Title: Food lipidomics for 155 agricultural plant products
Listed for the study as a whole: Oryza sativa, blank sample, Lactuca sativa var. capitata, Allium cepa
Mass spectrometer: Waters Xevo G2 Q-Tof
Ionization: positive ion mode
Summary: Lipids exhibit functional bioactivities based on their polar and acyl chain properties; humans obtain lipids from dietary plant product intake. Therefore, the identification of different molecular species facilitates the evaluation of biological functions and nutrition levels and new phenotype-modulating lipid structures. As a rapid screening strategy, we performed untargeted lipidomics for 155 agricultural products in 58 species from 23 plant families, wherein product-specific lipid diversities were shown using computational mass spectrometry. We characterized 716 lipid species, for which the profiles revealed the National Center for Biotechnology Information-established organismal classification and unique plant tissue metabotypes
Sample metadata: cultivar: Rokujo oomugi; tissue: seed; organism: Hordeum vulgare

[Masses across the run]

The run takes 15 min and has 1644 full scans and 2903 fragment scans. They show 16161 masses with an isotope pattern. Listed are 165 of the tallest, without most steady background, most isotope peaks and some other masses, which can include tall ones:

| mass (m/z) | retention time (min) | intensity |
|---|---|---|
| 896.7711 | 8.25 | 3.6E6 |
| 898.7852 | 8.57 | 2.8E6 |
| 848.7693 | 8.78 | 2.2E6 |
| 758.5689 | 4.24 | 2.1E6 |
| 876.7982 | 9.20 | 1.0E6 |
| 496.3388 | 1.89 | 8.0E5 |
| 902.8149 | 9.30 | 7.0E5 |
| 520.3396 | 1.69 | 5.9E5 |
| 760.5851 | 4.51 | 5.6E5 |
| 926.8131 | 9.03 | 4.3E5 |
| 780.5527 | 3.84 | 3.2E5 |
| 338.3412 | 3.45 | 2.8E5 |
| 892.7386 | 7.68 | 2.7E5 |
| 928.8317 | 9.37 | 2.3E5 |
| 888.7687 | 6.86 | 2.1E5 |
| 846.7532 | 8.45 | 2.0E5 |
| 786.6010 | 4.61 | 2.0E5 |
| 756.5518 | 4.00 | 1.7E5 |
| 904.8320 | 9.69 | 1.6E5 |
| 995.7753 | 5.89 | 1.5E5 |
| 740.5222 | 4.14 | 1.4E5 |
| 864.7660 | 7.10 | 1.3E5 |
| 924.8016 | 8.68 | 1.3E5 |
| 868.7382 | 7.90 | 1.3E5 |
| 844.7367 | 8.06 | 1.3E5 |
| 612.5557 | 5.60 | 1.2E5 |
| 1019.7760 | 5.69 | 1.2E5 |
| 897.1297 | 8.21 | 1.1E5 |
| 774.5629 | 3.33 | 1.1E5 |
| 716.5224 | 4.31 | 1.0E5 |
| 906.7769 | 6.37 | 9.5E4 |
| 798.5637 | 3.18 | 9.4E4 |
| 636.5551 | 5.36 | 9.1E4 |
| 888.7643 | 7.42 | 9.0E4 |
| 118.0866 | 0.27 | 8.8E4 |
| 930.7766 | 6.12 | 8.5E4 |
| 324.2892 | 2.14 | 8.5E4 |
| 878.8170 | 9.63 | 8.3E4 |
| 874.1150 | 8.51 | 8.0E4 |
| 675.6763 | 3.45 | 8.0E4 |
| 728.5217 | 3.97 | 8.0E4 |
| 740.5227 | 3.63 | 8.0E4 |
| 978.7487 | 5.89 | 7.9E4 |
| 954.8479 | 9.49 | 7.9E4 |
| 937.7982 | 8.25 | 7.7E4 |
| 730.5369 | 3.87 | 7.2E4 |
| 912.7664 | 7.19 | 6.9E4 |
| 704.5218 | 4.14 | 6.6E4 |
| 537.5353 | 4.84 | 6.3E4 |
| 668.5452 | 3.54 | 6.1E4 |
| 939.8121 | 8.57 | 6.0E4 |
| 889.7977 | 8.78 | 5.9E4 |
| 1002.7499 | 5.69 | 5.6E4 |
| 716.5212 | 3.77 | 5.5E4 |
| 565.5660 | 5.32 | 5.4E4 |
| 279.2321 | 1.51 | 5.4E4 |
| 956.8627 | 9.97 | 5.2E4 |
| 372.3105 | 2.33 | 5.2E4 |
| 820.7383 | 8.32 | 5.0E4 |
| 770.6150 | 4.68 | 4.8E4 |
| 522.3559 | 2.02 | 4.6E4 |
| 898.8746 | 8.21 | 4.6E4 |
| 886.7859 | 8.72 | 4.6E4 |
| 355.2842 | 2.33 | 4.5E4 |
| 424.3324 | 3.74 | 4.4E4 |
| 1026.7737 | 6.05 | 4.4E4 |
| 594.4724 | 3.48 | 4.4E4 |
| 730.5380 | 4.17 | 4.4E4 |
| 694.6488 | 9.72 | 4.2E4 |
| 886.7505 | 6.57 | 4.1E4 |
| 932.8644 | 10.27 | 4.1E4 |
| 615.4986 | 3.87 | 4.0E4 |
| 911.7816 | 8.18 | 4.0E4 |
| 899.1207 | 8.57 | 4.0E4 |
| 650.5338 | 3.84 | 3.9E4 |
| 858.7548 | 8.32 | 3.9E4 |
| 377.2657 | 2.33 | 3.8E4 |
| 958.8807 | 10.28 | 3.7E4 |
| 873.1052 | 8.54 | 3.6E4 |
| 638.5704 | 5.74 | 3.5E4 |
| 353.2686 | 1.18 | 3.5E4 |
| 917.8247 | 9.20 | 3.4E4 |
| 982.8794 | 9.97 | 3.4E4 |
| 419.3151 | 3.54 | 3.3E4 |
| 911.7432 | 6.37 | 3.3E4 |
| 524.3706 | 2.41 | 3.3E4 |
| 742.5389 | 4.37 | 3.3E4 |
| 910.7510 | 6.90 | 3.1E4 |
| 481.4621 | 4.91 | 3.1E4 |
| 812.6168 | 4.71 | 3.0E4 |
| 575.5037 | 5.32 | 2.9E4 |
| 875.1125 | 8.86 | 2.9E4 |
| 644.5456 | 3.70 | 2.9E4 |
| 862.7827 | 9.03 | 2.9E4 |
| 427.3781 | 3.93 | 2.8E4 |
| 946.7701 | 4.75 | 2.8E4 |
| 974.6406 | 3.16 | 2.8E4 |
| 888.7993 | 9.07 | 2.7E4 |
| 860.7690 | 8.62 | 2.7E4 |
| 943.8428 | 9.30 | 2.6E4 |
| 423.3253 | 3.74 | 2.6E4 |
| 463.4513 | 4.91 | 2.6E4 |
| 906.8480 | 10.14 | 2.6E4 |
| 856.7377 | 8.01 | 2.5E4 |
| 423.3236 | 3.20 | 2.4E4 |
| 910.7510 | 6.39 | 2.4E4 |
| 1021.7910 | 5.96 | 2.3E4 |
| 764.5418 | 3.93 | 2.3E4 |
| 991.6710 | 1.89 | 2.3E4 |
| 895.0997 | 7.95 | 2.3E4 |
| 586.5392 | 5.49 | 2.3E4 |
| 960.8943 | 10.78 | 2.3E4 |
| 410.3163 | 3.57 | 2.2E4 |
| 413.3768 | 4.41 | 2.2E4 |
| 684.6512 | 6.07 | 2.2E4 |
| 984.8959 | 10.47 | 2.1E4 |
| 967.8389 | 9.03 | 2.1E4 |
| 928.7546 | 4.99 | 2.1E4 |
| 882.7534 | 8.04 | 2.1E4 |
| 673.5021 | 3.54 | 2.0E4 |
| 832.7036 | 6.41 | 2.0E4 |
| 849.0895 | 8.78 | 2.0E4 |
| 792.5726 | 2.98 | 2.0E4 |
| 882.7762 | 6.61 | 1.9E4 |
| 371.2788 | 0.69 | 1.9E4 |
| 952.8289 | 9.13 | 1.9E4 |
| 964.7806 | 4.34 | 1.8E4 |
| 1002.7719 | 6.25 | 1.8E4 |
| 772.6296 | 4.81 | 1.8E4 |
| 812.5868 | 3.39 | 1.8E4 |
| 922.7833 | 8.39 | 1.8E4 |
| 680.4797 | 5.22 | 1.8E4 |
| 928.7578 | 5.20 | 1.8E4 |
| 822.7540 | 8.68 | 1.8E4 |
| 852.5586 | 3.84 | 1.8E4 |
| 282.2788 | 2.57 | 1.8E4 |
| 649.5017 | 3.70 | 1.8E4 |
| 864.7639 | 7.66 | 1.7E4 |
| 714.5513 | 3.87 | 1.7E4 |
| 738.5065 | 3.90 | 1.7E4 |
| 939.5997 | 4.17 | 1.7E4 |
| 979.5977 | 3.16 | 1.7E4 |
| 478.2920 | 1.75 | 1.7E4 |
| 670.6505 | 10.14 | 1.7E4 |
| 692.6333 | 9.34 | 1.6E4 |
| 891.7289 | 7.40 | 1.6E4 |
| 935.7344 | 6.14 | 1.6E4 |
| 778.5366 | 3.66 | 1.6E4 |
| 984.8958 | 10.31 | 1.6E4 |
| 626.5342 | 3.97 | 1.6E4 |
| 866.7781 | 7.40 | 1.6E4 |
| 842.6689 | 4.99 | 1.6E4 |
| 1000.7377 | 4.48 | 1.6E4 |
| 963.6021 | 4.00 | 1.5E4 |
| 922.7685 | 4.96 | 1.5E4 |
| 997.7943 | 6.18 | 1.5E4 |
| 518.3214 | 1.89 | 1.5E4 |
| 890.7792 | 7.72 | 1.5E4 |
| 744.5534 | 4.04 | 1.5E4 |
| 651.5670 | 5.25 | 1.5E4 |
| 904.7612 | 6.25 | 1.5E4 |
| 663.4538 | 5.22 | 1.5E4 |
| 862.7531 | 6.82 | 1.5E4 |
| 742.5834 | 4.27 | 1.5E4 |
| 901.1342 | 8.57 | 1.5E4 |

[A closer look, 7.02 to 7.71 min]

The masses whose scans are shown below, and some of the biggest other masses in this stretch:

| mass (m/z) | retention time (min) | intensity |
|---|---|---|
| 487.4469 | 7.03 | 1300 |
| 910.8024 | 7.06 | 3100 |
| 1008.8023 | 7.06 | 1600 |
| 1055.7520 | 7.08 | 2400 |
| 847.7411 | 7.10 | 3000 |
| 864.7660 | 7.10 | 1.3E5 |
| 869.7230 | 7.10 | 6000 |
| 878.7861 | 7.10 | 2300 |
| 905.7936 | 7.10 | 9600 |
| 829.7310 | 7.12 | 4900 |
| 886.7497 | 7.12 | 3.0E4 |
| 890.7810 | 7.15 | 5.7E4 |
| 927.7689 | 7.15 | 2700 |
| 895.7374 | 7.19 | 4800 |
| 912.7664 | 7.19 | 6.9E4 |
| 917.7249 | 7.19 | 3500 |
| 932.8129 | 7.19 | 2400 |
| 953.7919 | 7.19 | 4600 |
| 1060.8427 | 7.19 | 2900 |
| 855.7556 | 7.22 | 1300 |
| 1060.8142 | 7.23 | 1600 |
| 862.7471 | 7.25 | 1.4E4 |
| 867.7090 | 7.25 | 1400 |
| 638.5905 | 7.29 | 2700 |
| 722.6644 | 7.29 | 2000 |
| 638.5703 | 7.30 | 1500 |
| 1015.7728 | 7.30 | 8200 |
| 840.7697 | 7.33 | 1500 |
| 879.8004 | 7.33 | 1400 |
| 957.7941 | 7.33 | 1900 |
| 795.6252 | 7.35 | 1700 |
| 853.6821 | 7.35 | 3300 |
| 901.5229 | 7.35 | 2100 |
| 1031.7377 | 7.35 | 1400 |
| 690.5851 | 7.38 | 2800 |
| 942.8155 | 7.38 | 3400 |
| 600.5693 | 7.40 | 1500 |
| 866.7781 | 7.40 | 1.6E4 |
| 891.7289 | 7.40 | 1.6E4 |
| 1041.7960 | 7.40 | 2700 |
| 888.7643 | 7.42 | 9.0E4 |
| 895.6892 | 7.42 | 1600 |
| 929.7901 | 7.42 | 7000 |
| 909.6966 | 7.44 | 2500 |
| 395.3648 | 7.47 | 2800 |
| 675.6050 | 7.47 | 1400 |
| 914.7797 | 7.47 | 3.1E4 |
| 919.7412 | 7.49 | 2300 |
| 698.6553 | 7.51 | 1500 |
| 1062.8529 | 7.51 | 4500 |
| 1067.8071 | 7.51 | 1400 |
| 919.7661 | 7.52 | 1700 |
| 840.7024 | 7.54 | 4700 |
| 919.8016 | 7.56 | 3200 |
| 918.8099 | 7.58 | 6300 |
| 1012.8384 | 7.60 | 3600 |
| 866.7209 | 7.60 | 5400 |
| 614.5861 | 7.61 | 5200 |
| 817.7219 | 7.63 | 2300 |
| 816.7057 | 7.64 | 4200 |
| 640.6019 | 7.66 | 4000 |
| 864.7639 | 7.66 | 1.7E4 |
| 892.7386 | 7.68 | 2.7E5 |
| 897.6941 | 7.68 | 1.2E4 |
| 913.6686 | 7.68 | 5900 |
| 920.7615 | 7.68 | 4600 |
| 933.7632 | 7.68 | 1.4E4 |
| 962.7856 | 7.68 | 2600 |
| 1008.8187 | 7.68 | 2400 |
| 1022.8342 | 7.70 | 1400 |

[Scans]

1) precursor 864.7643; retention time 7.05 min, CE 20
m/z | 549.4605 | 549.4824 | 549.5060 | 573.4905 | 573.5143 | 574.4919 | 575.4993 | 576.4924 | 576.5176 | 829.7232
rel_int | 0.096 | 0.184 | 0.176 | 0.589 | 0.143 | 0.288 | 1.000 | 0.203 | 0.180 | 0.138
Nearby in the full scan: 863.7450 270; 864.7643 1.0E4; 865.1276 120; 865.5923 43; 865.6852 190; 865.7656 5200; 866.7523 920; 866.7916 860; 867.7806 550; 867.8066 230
C53H98O7, [M+NH4]+: TG 50:2;O or an isomer (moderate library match). Class: triacylglycerol.
Peaks: m/z 575.4993 C37H67O4+ | m/z 829.7232 C53H97O6+ (loss of H2O + NH3)

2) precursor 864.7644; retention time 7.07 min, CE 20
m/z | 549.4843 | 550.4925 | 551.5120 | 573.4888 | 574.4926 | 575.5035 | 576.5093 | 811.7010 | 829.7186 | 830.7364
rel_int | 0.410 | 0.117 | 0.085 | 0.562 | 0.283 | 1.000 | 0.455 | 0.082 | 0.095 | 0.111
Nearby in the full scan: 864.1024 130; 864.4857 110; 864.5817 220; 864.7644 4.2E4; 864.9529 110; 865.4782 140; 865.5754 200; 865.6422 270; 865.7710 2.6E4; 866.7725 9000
Lipid TG 50:2;O (C53H98O7, [M+NH4]+), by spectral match. Only the total of carbons and double bonds is known. Compound class: triacylglycerol.
Peaks: m/z 549.4843 C35H65O4+ | m/z 575.5035 C37H67O4+

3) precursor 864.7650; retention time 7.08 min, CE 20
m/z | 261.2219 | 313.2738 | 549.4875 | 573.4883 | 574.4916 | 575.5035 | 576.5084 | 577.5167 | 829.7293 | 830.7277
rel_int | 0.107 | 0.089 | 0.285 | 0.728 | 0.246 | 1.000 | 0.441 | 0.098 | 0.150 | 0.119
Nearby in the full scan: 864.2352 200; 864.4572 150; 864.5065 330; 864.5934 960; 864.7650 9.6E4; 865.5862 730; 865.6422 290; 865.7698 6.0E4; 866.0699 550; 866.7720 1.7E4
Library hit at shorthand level: TG 50:2;O | C53H98O7 | [M+NH4]+. (triacylglycerol).
Peaks: m/z 261.2219 C18H29O+ | m/z 313.2738 C19H37O3+ | m/z 549.4875 C35H65O4+ | m/z 575.5035 C37H67O4+ | m/z 577.5167 C37H69O4+ | m/z 829.7293 C53H97O6+ (loss of H2O + NH3) | m/z 830.7277 C52H96NO6+

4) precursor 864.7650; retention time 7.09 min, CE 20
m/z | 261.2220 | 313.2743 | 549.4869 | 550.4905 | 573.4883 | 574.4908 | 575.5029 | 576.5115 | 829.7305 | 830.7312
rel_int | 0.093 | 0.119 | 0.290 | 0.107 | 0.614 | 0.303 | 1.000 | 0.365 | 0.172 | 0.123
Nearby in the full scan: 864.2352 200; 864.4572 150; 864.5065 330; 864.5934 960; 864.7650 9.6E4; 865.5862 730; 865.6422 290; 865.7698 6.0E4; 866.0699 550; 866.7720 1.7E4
C53H98O7, seen as [M+NH4]+: TG 50:2;O. Belongs to triacylglycerol.
Peaks: m/z 261.2220 C18H29O+ | m/z 313.2743 C19H37O3+ | m/z 549.4869 C35H65O4+ | m/z 575.5029 C37H67O4+ | m/z 829.7305 C53H97O6+ (loss of H2O + NH3)

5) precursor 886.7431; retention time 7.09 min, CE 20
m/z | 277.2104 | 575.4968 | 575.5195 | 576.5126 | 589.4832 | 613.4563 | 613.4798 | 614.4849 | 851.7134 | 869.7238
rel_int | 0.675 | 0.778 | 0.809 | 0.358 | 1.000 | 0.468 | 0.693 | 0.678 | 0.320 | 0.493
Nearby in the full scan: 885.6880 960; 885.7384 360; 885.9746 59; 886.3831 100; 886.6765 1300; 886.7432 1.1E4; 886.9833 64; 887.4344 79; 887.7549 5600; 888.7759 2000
Ion formula C53H101NNaO7+; adduct and structure open. Another ion of the same compound would help confirm this. Confidence 0.94.
Peaks: m/z 575.4968 C35H68NaO4+ | m/z 613.4798 C37H66NaO5+ | m/z 869.7238 C53H98NaO7+ (loss of NH3)

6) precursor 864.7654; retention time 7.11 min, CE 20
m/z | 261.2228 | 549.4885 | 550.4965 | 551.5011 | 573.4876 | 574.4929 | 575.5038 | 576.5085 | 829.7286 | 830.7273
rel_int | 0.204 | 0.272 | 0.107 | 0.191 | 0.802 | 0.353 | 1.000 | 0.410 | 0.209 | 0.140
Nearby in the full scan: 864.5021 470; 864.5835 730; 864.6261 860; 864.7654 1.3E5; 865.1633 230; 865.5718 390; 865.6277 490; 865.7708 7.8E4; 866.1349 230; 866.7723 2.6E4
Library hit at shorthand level: TG 50:2;O | C53H98O7 | [M+NH4]+. Compound class: triacylglycerol.
Peaks: m/z 261.2228 C18H29O+ | m/z 549.4885 C35H65O4+ | m/z 575.5038 C37H67O4+ | m/z 829.7286 C53H97O6+ (loss of H2O + NH3) | m/z 830.7273 C52H96NO6+

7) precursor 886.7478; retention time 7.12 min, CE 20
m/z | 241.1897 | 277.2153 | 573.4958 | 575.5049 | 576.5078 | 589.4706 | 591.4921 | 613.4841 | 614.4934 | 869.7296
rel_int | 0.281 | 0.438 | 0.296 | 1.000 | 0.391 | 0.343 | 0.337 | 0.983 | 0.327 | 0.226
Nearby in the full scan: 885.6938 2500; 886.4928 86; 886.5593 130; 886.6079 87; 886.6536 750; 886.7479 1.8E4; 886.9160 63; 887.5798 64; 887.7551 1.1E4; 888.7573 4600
Ion formula C53H101NNaO7+; adduct and structure open. Another ion of the same compound would help confirm this. Confidence 0.96.
Peaks: m/z 591.4921 C35H68NaO5+ | m/z 613.4841 C37H66NaO5+ | m/z 614.4934 C33H69NNaO7+

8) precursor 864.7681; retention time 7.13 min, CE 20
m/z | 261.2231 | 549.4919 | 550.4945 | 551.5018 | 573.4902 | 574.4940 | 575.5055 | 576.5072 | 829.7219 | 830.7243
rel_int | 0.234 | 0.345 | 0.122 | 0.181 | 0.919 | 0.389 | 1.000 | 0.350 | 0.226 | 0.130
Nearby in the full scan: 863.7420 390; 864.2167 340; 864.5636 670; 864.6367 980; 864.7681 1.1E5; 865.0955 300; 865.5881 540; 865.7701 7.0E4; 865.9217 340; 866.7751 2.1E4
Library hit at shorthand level: TG 50:2;O | C53H98O7 | [M+NH4]+. (triacylglycerol).
Peaks: m/z 261.2231 C18H29O+ | m/z 551.5018 C35H67O4+ | m/z 575.5055 C37H67O4+ | m/z 829.7219 C53H97O6+ (loss of H2O + NH3)

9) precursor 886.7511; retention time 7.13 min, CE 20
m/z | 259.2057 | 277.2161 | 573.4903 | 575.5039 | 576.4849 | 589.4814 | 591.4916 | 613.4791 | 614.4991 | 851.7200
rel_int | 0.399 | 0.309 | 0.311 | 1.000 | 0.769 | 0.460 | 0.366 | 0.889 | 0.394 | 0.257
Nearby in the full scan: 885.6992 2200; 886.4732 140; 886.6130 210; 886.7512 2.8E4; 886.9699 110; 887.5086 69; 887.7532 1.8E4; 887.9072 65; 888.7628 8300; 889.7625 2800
Ion formula C53H101NNaO7+; adduct and structure open. Another ion of the same compound would help confirm this. Confidence 0.93.
Peaks: m/z 259.2057 C18H27O+ | m/z 576.4849 C32H66NO7+ | m/z 591.4916 C35H68NaO5+ | m/z 613.4791 C37H66NaO5+

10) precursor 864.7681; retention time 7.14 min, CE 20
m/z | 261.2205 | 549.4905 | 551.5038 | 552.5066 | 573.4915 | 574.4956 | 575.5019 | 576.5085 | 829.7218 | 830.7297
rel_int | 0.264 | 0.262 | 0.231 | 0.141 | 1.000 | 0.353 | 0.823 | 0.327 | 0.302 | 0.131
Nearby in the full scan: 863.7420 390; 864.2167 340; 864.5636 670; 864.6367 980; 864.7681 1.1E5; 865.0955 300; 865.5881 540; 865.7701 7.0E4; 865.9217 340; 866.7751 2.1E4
Ion formula C53H102NO7+; adduct and structure open. Confidence 0.98. Class: Glycerolipids.
Peaks: m/z 261.2205 C18H29O+ | m/z 549.4905 C35H65O4+ | m/z 551.5038 C35H67O4+ | m/z 575.5019 C37H67O4+ | m/z 829.7218 C53H97O6+ (loss of H2O + NH3) | m/z 830.7297 C52H96NO6+

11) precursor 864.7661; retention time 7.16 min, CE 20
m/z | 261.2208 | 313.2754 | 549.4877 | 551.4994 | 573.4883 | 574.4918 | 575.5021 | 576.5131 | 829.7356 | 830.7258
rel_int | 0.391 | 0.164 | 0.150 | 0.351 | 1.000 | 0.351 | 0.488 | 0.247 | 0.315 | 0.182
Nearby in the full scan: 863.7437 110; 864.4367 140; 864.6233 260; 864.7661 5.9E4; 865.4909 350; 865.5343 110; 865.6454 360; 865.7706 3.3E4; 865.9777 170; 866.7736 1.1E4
Tentative: TG 50:2;O (C53H98O7, [M+NH4]+). (triacylglycerol).
Peaks: m/z 261.2208 C18H29O+ | m/z 313.2754 C19H37O3+ | m/z 549.4877 C35H65O4+ | m/z 575.5021 C37H67O4+ | m/z 830.7258 C52H96NO6+

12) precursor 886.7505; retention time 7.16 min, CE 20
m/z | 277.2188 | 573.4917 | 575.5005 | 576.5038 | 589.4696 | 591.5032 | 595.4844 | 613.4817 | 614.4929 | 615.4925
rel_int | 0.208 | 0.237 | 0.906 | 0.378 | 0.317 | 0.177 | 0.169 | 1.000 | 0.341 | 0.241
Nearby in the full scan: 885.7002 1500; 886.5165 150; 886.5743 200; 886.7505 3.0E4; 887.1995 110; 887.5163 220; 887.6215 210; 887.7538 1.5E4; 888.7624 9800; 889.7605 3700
Ion formula C53H101NNaO7+; adduct and structure open. Another ion of the same compound would help confirm this. Confidence 0.95.
Peaks: m/z 573.4917 C37H65O4+ | m/z 591.5032 C37H67O5+ | m/z 613.4817 C37H66NaO5+ | m/z 614.4929 C33H69NNaO7+ | m/z 615.4925 C37H68NaO5+

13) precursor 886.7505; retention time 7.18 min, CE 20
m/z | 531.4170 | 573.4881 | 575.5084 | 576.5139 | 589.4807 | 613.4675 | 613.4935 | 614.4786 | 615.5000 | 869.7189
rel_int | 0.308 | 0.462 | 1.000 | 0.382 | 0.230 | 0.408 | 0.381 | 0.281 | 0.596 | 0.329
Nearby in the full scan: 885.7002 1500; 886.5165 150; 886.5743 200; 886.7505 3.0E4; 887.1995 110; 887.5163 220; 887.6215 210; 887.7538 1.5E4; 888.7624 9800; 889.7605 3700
Ion formula C53H101NNaO7+; adduct and structure open. Another ion of the same compound would help confirm this. Confidence 0.91.
Peaks: m/z 575.5084 C37H67O4+ | m/z 614.4786 C36H65NNaO5+ | m/z 615.5000 C37H68NaO5+ | m/z 869.7189 C53H98NaO7+ (loss of NH3)

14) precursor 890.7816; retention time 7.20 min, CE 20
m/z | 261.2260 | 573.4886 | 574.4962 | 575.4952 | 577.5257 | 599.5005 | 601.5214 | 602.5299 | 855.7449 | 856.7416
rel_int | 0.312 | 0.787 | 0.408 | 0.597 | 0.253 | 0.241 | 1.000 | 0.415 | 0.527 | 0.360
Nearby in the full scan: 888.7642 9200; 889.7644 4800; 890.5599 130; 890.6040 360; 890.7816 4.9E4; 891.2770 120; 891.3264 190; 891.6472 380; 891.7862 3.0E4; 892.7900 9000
Ion formula C55H104NO7+; adduct and structure open. Confidence 0.98. Class: Glycerolipids.
Peaks: m/z 573.4886 C37H65O4+ | m/z 601.5214 C39H69O4+ | m/z 855.7449 C55H99O6+ (loss of H2O + NH3) | m/z 856.7416 C54H98NO6+

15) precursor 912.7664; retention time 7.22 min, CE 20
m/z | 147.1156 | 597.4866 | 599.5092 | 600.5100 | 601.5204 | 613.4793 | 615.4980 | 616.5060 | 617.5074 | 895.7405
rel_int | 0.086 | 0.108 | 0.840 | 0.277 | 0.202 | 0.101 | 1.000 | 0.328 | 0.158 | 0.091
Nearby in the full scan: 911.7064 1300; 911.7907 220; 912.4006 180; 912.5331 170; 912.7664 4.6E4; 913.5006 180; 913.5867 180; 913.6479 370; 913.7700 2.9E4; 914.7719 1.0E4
Ion formula C57H102NO7+; adduct and structure open. Confidence 0.97. Class: Glycerolipids.
Peaks: m/z 147.1156 C11H15+ | m/z 597.4866 C39H65O4+ | m/z 601.5204 C39H69O4+ | m/z 613.4793 C39H65O5+ | m/z 615.4980 C39H67O5+ | m/z 895.7405 C57H99O7+ (loss of NH3)

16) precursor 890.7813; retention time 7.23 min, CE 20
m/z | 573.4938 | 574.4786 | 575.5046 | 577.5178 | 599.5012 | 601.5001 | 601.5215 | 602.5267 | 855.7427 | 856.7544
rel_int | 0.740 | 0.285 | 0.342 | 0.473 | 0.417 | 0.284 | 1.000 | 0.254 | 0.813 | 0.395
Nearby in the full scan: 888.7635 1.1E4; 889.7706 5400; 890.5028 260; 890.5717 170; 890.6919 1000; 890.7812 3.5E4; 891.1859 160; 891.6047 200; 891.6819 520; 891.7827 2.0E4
Ion formula C55H104NO7+; adduct and structure open. Confidence 0.98. Class: Glycerolipids.
Peaks: m/z 575.5046 C37H67O4+ | m/z 577.5178 C37H69O4+ | m/z 601.5001 C35H69O7+ | m/z 601.5215 C39H69O4+ | m/z 855.7427 C55H99O6+ (loss of H2O + NH3)

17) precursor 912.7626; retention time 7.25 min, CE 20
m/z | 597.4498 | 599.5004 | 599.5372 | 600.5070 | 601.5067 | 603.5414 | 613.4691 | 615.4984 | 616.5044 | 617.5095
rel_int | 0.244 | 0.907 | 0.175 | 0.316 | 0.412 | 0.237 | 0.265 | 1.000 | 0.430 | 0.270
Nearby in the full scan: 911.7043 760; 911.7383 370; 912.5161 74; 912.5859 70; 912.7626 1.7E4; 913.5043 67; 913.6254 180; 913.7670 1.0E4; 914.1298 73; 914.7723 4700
Ion formula C57H102NO7+; adduct and structure open. Confidence 0.97. Class: Glycerolipids.
Peaks: m/z 597.4498 C38H61O5+ | m/z 599.5004 C39H67O4+ | m/z 599.5372 C40H71O3+ | m/z 615.4984 C39H67O5+ | m/z 617.5095 C39H69O5+

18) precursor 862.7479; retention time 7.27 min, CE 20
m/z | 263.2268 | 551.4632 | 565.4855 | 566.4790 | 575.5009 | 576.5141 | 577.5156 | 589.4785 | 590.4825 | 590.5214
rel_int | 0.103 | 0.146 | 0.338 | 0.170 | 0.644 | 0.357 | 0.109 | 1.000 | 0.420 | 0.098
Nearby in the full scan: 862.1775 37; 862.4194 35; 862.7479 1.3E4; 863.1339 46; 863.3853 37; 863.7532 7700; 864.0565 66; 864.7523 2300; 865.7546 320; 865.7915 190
Ion formula C53H100NO7+; adduct and structure open. Confidence 0.98. Class: Glycerolipids.
Peaks: m/z 551.4632 C34H63O5+ | m/z 565.4855 C35H65O5+ | m/z 566.4790 C34H64NO5+ | m/z 575.5009 C37H67O4+ | m/z 589.4785 C37H65O5+

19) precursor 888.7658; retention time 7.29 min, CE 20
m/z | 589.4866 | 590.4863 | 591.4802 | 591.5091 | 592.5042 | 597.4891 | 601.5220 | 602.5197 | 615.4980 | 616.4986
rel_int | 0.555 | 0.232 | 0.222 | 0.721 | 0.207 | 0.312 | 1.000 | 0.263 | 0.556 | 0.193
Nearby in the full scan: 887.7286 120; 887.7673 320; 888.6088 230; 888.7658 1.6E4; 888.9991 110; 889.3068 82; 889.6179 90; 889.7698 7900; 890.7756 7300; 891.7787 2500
Ion formula C55H102NO7+; adduct and structure open. Confidence 0.95. Class: Glycerolipids.
Peaks: m/z 589.4866 C37H65O5+ | m/z 601.5220 C39H69O4+ | m/z 615.4980 C39H67O5+

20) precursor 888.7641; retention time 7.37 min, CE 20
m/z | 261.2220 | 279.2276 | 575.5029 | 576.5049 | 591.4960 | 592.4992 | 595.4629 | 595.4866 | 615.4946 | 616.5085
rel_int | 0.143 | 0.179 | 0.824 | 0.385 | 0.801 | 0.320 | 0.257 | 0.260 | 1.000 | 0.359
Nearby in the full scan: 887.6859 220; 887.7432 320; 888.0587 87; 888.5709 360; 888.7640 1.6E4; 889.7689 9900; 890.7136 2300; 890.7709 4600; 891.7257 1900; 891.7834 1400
Ion formula C53H103NNaO7+; adduct and structure open. Another ion of the same compound would help confirm this. Confidence 0.98.
Peaks: m/z 261.2220 C18H29O+ | m/z 279.2276 C16H32NaO2+ | m/z 595.4866 C34H68NaO6+ | m/z 615.4946 C37H68NaO5+

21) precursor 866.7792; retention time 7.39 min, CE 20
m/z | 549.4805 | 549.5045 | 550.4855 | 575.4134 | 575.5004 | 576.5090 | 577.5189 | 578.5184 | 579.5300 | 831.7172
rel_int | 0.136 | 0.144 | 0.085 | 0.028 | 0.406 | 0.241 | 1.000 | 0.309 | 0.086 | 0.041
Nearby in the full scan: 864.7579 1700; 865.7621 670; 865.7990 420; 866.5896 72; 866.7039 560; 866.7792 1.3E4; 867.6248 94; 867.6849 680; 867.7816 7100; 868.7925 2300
Ion formula C53H104NO7+; adduct and structure open. Confidence 0.99. Class: Glycerolipids.
Peaks: m/z 550.4855 C34H64NO4+ | m/z 577.5189 C37H69O4+ | m/z 578.5184 C36H68NO4+ | m/z 579.5300 C37H71O4+

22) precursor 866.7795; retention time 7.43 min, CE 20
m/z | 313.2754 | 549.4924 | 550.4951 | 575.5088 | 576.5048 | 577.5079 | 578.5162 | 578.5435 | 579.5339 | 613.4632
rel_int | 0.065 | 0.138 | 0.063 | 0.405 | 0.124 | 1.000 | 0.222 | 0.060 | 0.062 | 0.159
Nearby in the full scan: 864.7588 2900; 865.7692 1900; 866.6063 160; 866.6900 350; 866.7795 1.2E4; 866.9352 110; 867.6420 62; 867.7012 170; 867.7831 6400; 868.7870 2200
Ion formula C53H104NO7+; adduct and structure open. Confidence 1.00. Class: Glycerolipids.
Peaks: m/z 313.2754 C19H37O3+ | m/z 549.4924 C35H65O4+ | m/z 578.5162 C36H68NO4+ | m/z 579.5339 C37H71O4+

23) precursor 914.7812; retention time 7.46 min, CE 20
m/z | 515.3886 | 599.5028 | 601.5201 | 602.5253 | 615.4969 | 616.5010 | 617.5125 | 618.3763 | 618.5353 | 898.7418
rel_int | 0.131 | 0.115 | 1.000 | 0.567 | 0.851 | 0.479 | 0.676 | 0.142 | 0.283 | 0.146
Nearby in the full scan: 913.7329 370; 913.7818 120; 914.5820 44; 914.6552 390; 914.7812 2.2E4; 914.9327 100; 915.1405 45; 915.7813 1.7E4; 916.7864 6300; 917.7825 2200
Ion formula C57H104NO7+; adduct and structure open. Confidence 1.00. Class: Glycerolipids.
Peaks: m/z 599.5028 C39H67O4+ | m/z 601.5201 C39H69O4+ | m/z 615.4969 C39H67O5+ | m/z 617.5125 C39H69O5+ | m/z 618.5353 C35H72NO7+ | m/z 898.7418 C56H100NO7+ (loss of CH4)

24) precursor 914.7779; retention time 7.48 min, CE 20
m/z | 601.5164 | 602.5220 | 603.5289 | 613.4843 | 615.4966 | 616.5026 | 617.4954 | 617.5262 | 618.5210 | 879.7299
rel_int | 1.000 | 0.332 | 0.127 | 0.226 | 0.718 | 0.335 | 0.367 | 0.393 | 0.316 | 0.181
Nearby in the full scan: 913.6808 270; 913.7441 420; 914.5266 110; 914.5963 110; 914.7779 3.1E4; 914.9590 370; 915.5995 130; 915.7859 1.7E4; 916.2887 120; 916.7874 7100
Ion formula C57H104NO7+; adduct and structure open. Confidence 1.00. Class: Glycerolipids.
Peaks: m/z 601.5164 C39H69O4+ | m/z 613.4843 C39H65O5+ | m/z 615.4966 C39H67O5+

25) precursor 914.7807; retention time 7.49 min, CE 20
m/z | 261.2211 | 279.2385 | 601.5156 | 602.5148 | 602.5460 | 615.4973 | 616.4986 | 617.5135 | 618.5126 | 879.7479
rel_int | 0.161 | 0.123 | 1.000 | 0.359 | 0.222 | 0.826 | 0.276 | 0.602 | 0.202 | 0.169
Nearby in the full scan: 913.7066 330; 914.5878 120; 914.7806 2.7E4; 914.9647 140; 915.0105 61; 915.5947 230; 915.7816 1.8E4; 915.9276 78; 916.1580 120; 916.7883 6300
Ion formula C57H104NO7+; adduct and structure open. Confidence 1.00. Class: Glycerolipids.
Peaks: m/z 261.2211 C18H29O+ | m/z 601.5156 C39H69O4+ | m/z 602.5148 C38H68NO4+ | m/z 615.4973 C39H67O5+ | m/z 617.5135 C39H69O5+ | m/z 618.5126 C38H68NO5+ | m/z 879.7479 C57H99O6+ (loss of H2O + NH3)

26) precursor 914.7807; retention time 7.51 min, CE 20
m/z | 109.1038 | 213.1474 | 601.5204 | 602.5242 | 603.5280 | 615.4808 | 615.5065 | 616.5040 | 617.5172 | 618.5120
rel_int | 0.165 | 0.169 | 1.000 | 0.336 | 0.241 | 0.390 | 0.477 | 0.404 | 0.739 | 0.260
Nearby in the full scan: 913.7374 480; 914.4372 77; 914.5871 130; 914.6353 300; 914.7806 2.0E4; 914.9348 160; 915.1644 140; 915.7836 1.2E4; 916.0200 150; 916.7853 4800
Ion formula C57H104NO7+; adduct and structure open. Confidence 1.00. Class: Glycerolipids.
Peaks: m/z 213.1474 C12H21O3+ | m/z 601.5204 C39H69O4+ | m/z 617.5172 C39H69O5+ | m/z 618.5120 C38H68NO5+

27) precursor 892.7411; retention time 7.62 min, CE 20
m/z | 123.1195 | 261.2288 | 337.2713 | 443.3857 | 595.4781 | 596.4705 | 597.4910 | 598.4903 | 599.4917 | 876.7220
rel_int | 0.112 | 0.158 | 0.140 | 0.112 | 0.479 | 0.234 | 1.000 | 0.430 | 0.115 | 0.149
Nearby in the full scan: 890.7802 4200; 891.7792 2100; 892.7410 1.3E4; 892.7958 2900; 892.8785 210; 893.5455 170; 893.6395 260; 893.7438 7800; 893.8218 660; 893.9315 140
Ion formula C57H98NO6+; adduct and structure open. Confidence 0.97. Class: Glycerolipids.
Peaks: m/z 337.2713 C21H37O3+ | m/z 443.3857 C30H51O2+ | m/z 596.4705 C38H62NO4+ | m/z 597.4910 C39H65O4+

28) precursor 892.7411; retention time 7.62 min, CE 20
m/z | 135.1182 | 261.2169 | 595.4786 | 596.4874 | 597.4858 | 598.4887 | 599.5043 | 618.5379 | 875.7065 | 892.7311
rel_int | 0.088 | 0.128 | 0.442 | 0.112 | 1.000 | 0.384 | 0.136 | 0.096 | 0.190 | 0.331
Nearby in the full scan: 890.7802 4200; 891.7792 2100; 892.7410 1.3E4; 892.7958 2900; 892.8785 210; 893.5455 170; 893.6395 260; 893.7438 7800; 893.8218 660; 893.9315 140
Ion formula C57H98NO6+; adduct and structure open. Confidence 0.99. Class: Glycerolipids.
Peaks: m/z 596.4874 C35H66NO6+ | m/z 597.4858 C39H65O4+ | m/z 599.5043 C39H67O4+ | m/z 875.7065 C57H95O6+ (loss of NH3) | m/z 892.7311 C57H98NO6+ (precursor)

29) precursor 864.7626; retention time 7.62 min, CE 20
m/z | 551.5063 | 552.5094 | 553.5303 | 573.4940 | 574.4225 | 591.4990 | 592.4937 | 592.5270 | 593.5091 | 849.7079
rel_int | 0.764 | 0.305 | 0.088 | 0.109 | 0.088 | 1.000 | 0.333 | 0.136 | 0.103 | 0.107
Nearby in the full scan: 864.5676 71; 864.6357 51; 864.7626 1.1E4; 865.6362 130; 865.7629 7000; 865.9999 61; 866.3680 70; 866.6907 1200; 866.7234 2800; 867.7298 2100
Ion formula C53H102NO7+; adduct and structure open. Confidence 0.93. Class: Glycerolipids.
Peaks: m/z 551.5063 C35H67O4+ | m/z 591.4990 C37H67O5+ | m/z 592.4937 C36H66NO5+ | m/z 592.5270 C37H70NO4+ | m/z 593.5091 C37H69O5+

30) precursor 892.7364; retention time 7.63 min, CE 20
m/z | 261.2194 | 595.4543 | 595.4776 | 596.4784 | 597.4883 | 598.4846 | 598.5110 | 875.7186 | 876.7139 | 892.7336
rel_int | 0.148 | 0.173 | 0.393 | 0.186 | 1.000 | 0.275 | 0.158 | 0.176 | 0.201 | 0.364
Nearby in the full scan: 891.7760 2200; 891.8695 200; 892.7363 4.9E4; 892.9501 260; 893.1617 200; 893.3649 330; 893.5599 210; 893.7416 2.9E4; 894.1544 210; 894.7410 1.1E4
Ion formula C57H98NO6+; adduct and structure open. Confidence 0.99. Class: Glycerolipids.
Peaks: m/z 261.2194 C18H29O+ | m/z 597.4883 C39H65O4+ | m/z 598.4846 C38H64NO4+ | m/z 875.7186 C57H95O6+ (loss of NH3) | m/z 876.7139 C56H94NO6+ (loss of CH4) | m/z 892.7336 C57H98NO6+ (precursor)

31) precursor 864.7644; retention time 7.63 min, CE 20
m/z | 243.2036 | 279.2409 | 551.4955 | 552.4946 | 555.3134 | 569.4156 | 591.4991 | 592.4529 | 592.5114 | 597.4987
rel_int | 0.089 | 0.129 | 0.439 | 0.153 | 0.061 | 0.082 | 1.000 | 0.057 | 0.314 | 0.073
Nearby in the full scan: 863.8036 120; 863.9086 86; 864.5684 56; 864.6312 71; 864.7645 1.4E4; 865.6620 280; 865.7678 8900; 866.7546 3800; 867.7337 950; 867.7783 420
Ion formula probably C53H102NO7+. Confidence 0.81.
Peaks: m/z 552.4946 C34H66NO4+ | m/z 591.4991 C37H67O5+ | m/z 592.5114 C33H70NO7+

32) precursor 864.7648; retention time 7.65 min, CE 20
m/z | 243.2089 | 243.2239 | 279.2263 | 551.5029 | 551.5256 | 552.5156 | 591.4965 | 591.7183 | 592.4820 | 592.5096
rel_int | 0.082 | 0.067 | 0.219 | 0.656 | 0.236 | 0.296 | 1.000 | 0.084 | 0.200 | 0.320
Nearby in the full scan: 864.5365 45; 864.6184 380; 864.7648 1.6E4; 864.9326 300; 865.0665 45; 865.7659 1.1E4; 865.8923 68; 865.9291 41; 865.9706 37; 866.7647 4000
Ion formula probably C53H102NO7+. Confidence 0.89.
Peaks: m/z 243.2089 C18H27+ | m/z 551.5029 C35H67O4+ | m/z 591.4965 C37H67O5+

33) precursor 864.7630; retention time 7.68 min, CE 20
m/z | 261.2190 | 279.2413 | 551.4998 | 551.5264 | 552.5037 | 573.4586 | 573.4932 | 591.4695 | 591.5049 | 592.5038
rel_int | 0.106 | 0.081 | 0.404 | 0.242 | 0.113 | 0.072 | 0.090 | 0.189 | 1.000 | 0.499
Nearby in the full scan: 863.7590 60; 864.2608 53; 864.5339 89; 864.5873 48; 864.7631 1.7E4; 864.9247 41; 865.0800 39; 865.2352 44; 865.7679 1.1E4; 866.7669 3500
Ion formula C53H102NO7+; adduct and structure open. Confidence 0.93. Class: Glycerolipids.
Peaks: m/z 551.4998 C35H67O4+

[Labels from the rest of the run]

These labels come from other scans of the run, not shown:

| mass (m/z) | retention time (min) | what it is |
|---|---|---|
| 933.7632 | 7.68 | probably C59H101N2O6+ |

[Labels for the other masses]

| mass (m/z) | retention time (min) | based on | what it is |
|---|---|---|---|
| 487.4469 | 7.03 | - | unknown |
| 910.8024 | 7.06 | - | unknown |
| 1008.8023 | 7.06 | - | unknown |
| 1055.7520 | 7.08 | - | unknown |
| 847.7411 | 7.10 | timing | probably [M+H]+ of the molecule that gives 864.7660 (putatively TG 50:2;O) |
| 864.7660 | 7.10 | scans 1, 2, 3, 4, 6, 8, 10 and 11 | putatively TG 50:2;O, C53H98O7 [M+NH4]+ |
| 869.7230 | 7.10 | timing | probably [M+Na]+ of the molecule that gives 864.7660 (putatively TG 50:2;O) |
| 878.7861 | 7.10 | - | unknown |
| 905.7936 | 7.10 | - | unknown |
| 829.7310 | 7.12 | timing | probably [M+H-H2O]+ of the molecule that gives 864.7660 (putatively TG 50:2;O) |
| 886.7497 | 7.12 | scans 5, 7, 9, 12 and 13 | probably C53H101NNaO7+ |
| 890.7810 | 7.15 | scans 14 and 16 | C55H104NO7+ |
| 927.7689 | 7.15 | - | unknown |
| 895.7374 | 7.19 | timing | probably [M+H]+ of the molecule that gives 912.7664 (C57H98O7) |
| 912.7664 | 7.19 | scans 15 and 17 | C57H102NO7+, which with 895.7374 and 917.7249 fits [M+NH4]+ of C57H98O7 |
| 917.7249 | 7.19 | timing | probably [M+Na]+ of the molecule that gives 912.7664 (C57H98O7) |
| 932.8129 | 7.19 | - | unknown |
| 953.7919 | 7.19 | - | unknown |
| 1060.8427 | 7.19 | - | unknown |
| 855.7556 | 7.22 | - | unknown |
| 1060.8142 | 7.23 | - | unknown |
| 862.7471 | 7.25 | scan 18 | C53H100NO7+ |
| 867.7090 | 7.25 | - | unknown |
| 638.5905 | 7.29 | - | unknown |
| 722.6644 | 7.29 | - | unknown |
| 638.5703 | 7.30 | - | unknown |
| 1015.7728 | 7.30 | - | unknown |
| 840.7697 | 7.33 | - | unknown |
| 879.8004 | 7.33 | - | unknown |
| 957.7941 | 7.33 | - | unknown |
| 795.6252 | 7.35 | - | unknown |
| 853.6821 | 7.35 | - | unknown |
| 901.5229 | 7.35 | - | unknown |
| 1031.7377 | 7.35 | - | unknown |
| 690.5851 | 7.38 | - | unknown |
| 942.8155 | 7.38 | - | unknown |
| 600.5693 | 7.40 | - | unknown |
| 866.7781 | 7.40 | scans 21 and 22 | C53H104NO7+ |
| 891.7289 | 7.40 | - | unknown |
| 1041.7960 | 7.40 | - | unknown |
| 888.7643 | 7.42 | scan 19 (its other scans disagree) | C55H102NO7+ |
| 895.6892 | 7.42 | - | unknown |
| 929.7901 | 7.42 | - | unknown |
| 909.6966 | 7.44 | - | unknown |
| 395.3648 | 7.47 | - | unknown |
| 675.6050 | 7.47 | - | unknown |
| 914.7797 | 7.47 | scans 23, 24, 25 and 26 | C57H104NO7+ |
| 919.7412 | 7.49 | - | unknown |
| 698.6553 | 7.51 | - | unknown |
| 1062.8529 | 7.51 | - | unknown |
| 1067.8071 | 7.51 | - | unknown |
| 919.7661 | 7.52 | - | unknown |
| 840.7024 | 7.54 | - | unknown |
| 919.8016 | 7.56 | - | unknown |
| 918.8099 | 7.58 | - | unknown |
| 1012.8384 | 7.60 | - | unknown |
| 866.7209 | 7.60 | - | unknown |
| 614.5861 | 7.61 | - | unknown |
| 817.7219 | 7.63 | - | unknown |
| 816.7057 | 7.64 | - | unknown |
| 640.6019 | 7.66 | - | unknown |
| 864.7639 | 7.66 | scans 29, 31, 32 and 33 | C53H102NO7+ |
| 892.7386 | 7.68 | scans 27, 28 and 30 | C57H98NO6+, which with 897.6941 and 913.6686 fits [M+NH4]+ of C57H94O6 |
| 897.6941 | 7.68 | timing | probably [M+Na]+ of the molecule that gives 892.7386 (C57H94O6) |
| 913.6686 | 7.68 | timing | probably [M+K]+ of the molecule that gives 892.7386 (C57H94O6) |
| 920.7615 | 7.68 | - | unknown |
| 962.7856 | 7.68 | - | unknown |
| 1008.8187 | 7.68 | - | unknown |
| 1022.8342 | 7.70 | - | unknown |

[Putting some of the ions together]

- At 7.10 min, 4 masses probably come from one molecule, putatively TG 50:2;O (C53H98O7): 864.7660 [M+NH4]+, 847.7411 [M+H]+, 869.7230 [M+Na]+ and 829.7310 [M+H-H2O]+.
- At 7.19 min, 3 masses probably come from one molecule, C57H98O7: 912.7664 [M+NH4]+, 895.7374 [M+H]+ and 917.7249 [M+Na]+.
- At 7.68 min, 3 masses probably come from one molecule, C57H94O6: 892.7386 [M+NH4]+, 897.6941 [M+Na]+ and 913.6686 [M+K]+.